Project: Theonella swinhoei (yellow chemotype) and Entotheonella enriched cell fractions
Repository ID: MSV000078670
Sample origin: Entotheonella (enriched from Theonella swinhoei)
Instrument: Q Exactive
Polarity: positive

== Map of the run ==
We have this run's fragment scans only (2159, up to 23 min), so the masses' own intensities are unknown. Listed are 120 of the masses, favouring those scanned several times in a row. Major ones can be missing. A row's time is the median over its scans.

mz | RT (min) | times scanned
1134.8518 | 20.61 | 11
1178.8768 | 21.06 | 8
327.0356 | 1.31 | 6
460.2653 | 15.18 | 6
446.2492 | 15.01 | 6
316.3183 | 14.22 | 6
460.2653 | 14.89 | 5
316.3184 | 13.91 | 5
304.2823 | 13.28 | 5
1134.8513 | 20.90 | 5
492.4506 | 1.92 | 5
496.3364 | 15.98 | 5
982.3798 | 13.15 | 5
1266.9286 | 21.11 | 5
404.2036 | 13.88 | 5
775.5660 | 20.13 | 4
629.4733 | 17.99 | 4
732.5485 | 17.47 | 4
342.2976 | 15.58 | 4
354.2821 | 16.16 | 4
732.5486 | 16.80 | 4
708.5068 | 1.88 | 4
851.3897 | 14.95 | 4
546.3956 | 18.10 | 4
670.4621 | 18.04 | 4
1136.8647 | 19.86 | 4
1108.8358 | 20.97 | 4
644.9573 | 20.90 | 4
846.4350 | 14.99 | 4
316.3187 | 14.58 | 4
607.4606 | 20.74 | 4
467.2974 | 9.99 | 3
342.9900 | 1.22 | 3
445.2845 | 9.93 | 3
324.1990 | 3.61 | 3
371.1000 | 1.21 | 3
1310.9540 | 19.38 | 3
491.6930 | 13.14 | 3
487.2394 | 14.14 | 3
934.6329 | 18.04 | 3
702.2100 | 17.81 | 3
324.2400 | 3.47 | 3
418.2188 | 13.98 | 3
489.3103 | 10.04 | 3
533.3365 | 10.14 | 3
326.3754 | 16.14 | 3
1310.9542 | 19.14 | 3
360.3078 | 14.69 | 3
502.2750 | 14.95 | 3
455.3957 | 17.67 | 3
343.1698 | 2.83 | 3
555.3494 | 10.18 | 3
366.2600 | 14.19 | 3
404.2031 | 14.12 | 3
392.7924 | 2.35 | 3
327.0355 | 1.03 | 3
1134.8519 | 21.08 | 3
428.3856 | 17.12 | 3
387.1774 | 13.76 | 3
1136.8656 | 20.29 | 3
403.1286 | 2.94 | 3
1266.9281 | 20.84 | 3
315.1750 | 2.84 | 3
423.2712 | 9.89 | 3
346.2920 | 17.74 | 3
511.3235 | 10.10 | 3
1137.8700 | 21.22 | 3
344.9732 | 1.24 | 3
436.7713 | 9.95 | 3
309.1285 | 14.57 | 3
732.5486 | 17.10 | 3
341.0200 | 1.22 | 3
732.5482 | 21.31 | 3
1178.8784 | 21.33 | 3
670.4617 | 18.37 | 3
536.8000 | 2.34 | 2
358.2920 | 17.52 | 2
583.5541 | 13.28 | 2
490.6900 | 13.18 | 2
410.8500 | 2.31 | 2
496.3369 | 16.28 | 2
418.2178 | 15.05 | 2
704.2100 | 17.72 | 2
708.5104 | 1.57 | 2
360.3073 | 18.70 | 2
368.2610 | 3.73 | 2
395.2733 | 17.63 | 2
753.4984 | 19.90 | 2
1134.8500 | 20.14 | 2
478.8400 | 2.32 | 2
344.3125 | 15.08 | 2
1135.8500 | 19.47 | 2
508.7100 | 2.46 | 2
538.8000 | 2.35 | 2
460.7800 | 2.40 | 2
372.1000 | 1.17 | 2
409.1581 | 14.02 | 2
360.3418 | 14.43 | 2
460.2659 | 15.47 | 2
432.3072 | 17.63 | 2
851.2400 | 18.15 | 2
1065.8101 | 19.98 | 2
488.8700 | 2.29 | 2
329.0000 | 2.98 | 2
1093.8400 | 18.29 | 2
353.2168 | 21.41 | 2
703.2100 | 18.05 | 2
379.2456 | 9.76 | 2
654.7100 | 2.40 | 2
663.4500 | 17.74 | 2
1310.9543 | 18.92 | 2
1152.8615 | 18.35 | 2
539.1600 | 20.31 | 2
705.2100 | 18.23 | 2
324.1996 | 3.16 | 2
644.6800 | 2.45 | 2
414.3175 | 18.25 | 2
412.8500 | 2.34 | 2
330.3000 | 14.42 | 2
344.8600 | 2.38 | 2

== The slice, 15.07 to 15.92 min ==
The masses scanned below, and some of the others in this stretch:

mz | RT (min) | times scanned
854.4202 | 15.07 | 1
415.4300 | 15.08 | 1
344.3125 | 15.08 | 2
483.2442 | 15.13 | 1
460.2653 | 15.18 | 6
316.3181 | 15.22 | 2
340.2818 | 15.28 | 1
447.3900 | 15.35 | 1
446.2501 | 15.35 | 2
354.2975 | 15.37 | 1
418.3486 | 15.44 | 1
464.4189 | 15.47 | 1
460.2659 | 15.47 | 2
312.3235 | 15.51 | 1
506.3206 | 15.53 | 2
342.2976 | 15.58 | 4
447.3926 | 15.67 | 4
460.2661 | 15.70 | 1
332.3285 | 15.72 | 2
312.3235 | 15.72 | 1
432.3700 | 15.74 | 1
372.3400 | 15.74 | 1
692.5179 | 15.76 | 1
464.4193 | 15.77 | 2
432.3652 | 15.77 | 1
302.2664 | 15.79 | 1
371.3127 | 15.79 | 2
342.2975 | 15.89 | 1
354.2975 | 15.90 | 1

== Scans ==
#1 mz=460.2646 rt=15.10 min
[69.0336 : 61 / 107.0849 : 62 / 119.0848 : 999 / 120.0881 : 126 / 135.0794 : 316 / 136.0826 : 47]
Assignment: Fragments with one fitting formula: 135.0794 C9H11O+, 119.0848 C9H11+, 107.0849 C8H11+, 69.0336 C4H5O+.

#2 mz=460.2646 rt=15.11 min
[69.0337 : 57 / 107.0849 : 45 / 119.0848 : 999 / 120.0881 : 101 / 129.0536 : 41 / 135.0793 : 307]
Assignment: Fragments with one fitting formula: 135.0793 C9H11O+, 119.0848 C9H11+, 69.0337 C4H5O+.

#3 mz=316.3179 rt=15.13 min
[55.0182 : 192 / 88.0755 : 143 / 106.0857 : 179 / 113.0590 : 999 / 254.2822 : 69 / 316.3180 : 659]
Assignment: Ion C19H42NO2+, likely [M+NH4]+ of C19H38O2; structure open.

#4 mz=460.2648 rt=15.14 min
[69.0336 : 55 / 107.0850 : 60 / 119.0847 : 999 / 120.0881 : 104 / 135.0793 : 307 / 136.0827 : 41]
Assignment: Fragments with one fitting formula: 119.0847 C9H11+, 107.0850 C8H11+, 69.0336 C4H5O+.

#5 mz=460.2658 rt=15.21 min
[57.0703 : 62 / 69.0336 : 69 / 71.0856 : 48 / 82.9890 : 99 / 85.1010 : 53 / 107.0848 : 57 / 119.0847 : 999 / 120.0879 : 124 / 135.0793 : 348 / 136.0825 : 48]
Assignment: Fragments with one fitting formula: 119.0847 C9H11+, 107.0848 C8H11+, 85.1010 C6H13+, 69.0336 C4H5O+.

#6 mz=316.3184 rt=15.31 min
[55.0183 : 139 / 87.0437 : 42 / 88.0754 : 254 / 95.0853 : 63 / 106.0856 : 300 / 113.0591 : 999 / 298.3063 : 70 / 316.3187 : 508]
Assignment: The ion is C19H42NO2+.

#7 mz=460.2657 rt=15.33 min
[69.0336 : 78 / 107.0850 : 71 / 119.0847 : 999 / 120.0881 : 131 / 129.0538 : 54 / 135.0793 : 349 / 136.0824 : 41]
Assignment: Fragments with one fitting formula: 129.0538 C6H9O3+, 119.0847 C9H11+, 107.0850 C8H11+, 69.0336 C4H5O+.

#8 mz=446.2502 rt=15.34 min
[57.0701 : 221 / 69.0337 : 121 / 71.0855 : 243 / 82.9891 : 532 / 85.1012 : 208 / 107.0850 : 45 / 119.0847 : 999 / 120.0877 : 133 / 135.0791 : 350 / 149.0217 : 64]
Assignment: Fragments with one fitting formula: 119.0847 C9H11+, 85.1012 C6H13+, 71.0855 C5H11+, 69.0337 C4H5O+, 57.0701 C4H9+.

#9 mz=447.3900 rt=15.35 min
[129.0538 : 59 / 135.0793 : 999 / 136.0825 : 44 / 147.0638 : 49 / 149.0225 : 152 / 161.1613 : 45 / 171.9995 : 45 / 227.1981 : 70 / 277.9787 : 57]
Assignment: Fragments with one fitting formula: 135.0793 C9H11O+, 129.0538 C6H9O3+. Tentative formulas, best first: C28H51N2O2+ 0.45.

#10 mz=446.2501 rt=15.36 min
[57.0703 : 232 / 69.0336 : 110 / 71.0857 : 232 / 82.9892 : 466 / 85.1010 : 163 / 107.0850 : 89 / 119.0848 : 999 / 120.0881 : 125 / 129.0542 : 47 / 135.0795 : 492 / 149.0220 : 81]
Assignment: Fragments with one fitting formula: 135.0795 C9H11O+, 119.0848 C9H11+, 107.0850 C8H11+, 85.1010 C6H13+, 71.0857 C5H11+, 69.0336 C4H5O+.

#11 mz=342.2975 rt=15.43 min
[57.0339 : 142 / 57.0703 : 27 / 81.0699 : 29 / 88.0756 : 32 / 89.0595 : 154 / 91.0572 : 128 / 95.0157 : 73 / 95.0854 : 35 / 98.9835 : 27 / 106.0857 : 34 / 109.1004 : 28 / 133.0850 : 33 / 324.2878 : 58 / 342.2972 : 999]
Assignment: The ion is C20H40NO3+. Estimated probability 0.95.
Peak formulas, by exact mass: 342.2972: precursor | 324.2878: C20H38NO2+ (H2O lost) | 109.1004: C8H13+ | 106.0857: C4H12NO2+ | 95.0854: C7H11+ | 88.0756: C4H10NO+ | 81.0699: C6H9+ | 57.0703: C4H9+ | 57.0339: C3H5O+

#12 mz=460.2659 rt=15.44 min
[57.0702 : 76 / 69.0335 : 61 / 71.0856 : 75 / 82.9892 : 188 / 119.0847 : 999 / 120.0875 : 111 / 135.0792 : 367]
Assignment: Fragments with one fitting formula: 119.0847 C9H11+, 71.0856 C5H11+, 69.0335 C4H5O+, 57.0702 C4H9+.

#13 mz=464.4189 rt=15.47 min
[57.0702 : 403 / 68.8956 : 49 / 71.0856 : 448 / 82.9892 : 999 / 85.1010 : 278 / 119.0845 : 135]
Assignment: Fragments with one fitting formula: 119.0845 C9H11+, 85.1010 C6H13+, 71.0856 C5H11+, 57.0702 C4H9+.

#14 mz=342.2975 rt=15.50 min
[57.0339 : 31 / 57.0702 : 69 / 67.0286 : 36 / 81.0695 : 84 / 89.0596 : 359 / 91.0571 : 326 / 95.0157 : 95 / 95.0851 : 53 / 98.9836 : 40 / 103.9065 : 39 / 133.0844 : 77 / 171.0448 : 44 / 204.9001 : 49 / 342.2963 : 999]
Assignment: Fragments with one fitting formula: 95.0851 C7H11+, 89.0596 C4H9O2+, 81.0695 C6H9+, 67.0286 C3H3N2+, 57.0702 C4H9+. Possible markers: 89.0596 (polyethylene glycol unit).

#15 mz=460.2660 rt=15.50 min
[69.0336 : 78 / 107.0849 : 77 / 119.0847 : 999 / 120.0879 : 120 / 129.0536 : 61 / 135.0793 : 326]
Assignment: Fragments with one fitting formula: 129.0536 C6H9O3+, 119.0847 C9H11+, 107.0849 C8H11+, 69.0336 C4H5O+.

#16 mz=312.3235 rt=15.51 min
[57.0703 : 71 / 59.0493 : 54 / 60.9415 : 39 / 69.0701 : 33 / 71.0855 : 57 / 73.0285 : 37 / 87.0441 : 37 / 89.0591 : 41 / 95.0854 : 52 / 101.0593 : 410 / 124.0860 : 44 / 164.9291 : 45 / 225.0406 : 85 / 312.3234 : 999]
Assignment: Ion formula probably C20H42NO+.

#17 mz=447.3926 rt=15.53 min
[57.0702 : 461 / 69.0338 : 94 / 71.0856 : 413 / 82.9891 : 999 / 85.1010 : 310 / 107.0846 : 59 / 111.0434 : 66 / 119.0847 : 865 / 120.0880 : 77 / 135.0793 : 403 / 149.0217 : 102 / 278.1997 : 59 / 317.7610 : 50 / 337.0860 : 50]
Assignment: Fragments with one fitting formula: 135.0793 C9H11O+, 119.0847 C9H11+, 111.0434 C6H7O2+, 107.0846 C8H11+, 85.1010 C6H13+, 71.0856 C5H11+, 57.0702 C4H9+. Tentative formulas, best first: C31H52Na+ 0.18.

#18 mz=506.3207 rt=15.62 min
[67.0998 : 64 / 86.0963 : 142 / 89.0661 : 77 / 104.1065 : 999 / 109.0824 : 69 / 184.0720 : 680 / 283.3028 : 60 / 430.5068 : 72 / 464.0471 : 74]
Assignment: Lipid: LPC 17:2 (C25H48NO7P, [M+H]+). Double-bond position and branching are not determined.
Peak formulas, by exact mass: 184.0720: C5H15NO4P+ | 104.1065: C5H14NO+ | 86.0963: C5H12N+

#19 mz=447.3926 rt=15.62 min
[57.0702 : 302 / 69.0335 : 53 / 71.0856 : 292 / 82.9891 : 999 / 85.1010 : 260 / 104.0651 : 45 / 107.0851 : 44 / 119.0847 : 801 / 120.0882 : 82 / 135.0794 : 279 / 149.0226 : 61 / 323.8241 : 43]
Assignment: Ion C26H56O3P+, likely [M+H]+ of C26H55O3P; structure open. A better scan would help confirm this. Estimated probability 0.75.
Ranked candidates for C26H55O3P [M+H]+: ditridecyl hydrogen phosphite, CCCCCCCCCCCCCOP(O)OCCCCCCCCCCCCC 0.25 | bis(11-methyldodecyl) hydrogen phosphite, CC(C)CCCCCCCCCCOP(O)OCCCCCCCCCCC(C)C 0.05 | octyl bis(3,5,5-trimethylhexyl) phosphite, CCCCCCCCOP(OCCC(C)CC(C)(C)C)OCCC(C)CC(C)(C)C 0.03 | decyl dioctyl phosphite, CCCCCCCCCCOP(OCCCCCCCC)OCCCCCCCC 0.03 | something else 0.64
Peak formulas, by exact mass: 119.0847: C9H11+ | 107.0851: C8H11+ | 85.1010: C6H13+ | 82.9891: H4O3P+ | 71.0856: C5H11+ | 57.0702: C4H9+

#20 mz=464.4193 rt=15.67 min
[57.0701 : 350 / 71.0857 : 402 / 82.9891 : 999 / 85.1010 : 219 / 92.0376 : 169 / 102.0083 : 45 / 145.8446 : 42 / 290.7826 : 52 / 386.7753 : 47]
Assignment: Fragments with one fitting formula: 85.1010 C6H13+, 71.0857 C5H11+, 57.0701 C4H9+.

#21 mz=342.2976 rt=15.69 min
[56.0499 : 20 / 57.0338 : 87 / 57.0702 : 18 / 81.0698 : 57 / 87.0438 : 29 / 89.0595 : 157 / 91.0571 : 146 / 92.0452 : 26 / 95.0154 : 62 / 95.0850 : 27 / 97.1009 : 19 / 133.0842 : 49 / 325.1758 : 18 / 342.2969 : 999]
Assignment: The ion is C20H40NO3+. Estimated probability 0.95.
Peak formulas, by exact mass: 342.2969: precursor | 97.1009: C7H13+ | 95.0850: C7H11+ | 87.0438: C4H7O2+ | 81.0698: C6H9+ | 57.0702: C4H9+ | 57.0338: C3H5O+ | 56.0499: C3H6N+

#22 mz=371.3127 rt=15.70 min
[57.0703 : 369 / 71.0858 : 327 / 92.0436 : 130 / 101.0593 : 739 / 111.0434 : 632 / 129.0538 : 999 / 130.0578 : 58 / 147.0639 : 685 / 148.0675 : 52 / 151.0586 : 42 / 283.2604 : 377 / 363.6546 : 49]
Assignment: Level 3: C22H42O4 | [M+H]+ | Di(2-ethylhexyl) adipate or isomer | C(CC)CC(CC)COC(=O)CCCCC(=O)OCC(CC)CCCC.
Peak formulas, by exact mass: 147.0639: C6H11O4+ | 129.0538: C6H9O3+ | 111.0434: C6H7O2+ | 101.0593: C5H9O2+ | 71.0858: C5H11+ | 57.0703: C4H9+

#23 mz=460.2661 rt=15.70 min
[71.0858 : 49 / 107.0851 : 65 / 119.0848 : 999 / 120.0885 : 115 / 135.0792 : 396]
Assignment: Fragments with one fitting formula: 119.0848 C9H11+, 107.0851 C8H11+.

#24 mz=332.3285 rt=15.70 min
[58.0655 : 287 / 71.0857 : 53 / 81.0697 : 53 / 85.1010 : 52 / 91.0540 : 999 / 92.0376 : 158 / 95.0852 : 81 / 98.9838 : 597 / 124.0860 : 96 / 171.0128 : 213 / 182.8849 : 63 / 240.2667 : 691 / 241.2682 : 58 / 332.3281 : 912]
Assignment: Benzyl-dimethyl-tetradecylammonium, CCCCCCCCCCCCCC[N+](C)(C)Cc1ccccc1 or a close isomer (C23H42N, [M]+). Estimated probability 0.94.
Peak formulas, by exact mass: 332.3281: precursor | 240.2667: C16H34N+ (C7H8 lost) | 95.0852: C7H11+ | 91.0540: C7H7+ | 85.1010: C6H13+ | 81.0697: C6H9+ | 71.0857: C5H11+ | 58.0655: C3H8N+

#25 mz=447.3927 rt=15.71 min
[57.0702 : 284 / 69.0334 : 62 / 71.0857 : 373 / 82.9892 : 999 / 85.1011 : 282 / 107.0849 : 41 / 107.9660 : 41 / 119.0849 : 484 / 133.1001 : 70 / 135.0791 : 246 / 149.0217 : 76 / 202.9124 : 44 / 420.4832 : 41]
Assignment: Ion C26H56O3P+, likely [M+H]+ of C26H55O3P; structure open. A better scan would help confirm this. Estimated probability 0.75.
Ranked candidates for C26H55O3P [M+H]+: ditridecyl hydrogen phosphite, CCCCCCCCCCCCCOP(O)OCCCCCCCCCCCCC 0.25 | bis(11-methyldodecyl) hydrogen phosphite, CC(C)CCCCCCCCCCOP(O)OCCCCCCCCCCC(C)C 0.05 | octyl bis(3,5,5-trimethylhexyl) phosphite, CCCCCCCCOP(OCCC(C)CC(C)(C)C)OCCC(C)CC(C)(C)C 0.03 | decyl dioctyl phosphite, CCCCCCCCCCOP(OCCCCCCCC)OCCCCCCCC 0.03 | something else 0.64
Peak formulas, by exact mass: 133.1001: C10H13+ | 119.0849: C9H11+ | 107.0849: C8H11+ | 85.1011: C6H13+ | 82.9892: H4O3P+ | 71.0857: C5H11+ | 57.0702: C4H9+

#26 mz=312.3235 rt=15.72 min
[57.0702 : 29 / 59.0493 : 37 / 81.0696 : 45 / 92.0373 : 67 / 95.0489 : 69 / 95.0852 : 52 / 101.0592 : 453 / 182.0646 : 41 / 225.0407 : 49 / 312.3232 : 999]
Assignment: Ion formula probably C20H42NO+.

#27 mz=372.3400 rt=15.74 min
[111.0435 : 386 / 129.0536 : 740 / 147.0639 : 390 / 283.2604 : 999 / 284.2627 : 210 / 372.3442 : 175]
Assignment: Fragments with one fitting formula: 129.0536 C6H9O3+, 111.0435 C6H7O2+.

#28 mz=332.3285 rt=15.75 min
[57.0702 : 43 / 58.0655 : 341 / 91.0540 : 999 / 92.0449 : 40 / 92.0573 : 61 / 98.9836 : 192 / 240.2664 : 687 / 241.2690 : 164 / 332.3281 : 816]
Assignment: Benzyl-dimethyl-tetradecylammonium, CCCCCCCCCCCCCC[N+](C)(C)Cc1ccccc1 or a close isomer (C23H42N, [M]+). Estimated probability 0.96.
Peak formulas, by exact mass: 332.3281: precursor | 240.2664: C16H34N+ (C7H8 lost) | 91.0540: C7H7+ | 58.0655: C3H8N+ | 57.0702: C4H9+

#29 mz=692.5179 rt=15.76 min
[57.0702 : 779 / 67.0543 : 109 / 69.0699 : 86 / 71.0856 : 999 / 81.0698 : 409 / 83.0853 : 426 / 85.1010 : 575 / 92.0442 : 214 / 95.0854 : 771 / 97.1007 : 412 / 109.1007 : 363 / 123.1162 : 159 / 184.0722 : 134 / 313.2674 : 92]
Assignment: The ion is C37H75NO8P+. Estimated probability 1.00.
Peak formulas, by exact mass: 184.0722: C5H15NO4P+ | 123.1162: C9H15+ | 109.1007: C8H13+ | 97.1007: C7H13+ | 95.0854: C7H11+ | 85.1010: C6H13+ | 83.0853: C6H11+ | 81.0698: C6H9+ | 71.0856: C5H11+ | 69.0699: C5H9+ | 67.0543: C5H7+ | 57.0702: C4H9+

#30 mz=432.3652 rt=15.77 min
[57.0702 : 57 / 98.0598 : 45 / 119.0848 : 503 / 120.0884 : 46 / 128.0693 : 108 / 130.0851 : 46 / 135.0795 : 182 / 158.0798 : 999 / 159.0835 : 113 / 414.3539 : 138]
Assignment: Ion formula probably C24H50NO5+. Estimated probability 0.79.
Peak formulas, by exact mass: 414.3539: C24H48NO4+ (H2O lost) | 158.0798: C7H12NO3+ | 135.0795: C9H11O+ | 130.0851: C6H12NO2+ | 128.0693: C6H10NO2+ | 119.0848: C9H11+ | 98.0598: C5H8NO+ | 57.0702: C4H9+

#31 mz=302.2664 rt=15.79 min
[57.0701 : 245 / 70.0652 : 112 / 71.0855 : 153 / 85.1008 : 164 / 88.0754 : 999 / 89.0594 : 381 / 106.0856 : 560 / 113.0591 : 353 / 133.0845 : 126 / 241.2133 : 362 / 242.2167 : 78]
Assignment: Level 3: related to the [M+H]+ ion of GABA-C13:0, CCCCCCCCCCCCC(=O)NCCCC(=O)O, with +H2 (+2.0157 Da). Likely C17H35NO3, observed as [M+H]+. The link is tentative.
Peak formulas, by exact mass: 106.0856: C4H12NO2+ (C13H24O lost) | 88.0754: C4H10NO+ | 85.1008: C6H13+ | 71.0855: C5H11+ | 57.0701: C4H9+

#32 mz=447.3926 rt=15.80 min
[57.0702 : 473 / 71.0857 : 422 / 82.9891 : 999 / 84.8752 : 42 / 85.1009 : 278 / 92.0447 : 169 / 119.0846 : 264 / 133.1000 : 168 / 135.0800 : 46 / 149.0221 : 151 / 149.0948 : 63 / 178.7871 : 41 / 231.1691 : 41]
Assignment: Ion C26H56O3P+, likely [M+H]+ of C26H55O3P; structure open. Estimated probability 0.84.
Peak formulas, by exact mass: 133.1000: C10H13+ | 119.0846: C9H11+ | 85.1009: C6H13+ | 82.9891: H4O3P+ | 71.0857: C5H11+ | 57.0702: C4H9+

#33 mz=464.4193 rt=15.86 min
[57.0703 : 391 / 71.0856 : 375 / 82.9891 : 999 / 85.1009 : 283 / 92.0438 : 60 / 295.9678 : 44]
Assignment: Ion formula probably C26H59NO3P+. Another ion of the same compound would help confirm this. Estimated probability 0.86.
Peak formulas, by exact mass: 85.1009: C6H13+ | 82.9891: H4O3P+ | 71.0856: C5H11+ | 57.0703: C4H9+

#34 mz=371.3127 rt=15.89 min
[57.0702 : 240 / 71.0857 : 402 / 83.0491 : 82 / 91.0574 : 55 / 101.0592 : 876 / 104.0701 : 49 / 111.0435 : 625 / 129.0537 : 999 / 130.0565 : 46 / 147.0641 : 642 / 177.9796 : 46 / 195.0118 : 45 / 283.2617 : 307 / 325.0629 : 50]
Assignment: C22H42O4, seen as [M+H]+. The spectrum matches Di(2-ethylhexyl) adipate, CCCCC(CC)COC(=O)CCCCC(=O)OCC(CC)CCCC (MSI level 2). Isomers are not excluded.
Peak formulas, by exact mass: 147.0641: C6H11O4+ | 129.0537: C6H9O3+ | 111.0435: C6H7O2+ | 101.0592: C5H9O2+ | 83.0491: C5H7O+ | 71.0857: C5H11+ | 57.0702: C4H9+ (piece *CCCC)

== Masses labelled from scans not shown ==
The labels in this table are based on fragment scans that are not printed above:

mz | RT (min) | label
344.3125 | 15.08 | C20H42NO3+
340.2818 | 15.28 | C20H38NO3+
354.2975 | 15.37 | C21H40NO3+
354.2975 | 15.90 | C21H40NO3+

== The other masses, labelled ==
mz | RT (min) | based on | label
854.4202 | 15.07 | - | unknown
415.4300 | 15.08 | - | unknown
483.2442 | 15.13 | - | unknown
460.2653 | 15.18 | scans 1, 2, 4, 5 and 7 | unknown
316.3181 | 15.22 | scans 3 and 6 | probably C19H38O2 [M+NH4]+
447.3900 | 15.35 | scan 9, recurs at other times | unknown (perhaps background, or a peak's tail)
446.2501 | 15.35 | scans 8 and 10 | unknown
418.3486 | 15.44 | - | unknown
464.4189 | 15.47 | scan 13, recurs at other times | unknown (perhaps background, or a peak's tail)
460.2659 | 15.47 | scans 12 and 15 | unknown
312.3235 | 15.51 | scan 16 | tentatively C20H42NO+
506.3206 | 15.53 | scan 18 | LPC 17:2, C25H48NO7P [M+H]+
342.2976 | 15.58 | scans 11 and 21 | C20H40NO3+
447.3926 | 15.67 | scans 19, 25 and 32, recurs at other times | probably C26H55O3P [M+H]+ (perhaps background, or a peak's tail)
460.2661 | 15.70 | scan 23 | unknown
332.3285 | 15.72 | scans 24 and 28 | Benzyl-dimethyl-tetradecylammonium or an isomer, C23H42N [M]+, usually a lab contaminant
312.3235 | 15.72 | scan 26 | tentatively C20H42NO+
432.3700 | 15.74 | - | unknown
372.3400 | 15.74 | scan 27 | unknown
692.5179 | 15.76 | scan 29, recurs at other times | C37H75NO8P+ (perhaps background, or a peak's tail)
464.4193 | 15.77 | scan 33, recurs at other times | tentatively C26H59NO3P+ (perhaps background, or a peak's tail)
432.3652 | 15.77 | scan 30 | tentatively C24H50NO5+
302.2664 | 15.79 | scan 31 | probably C17H35NO3 [M+H]+
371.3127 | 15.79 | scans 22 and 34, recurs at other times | putatively Di(2-ethylhexyl) adipate, C22H42O4 [M+H]+, usually a lab contaminant (perhaps background, or a peak's tail)
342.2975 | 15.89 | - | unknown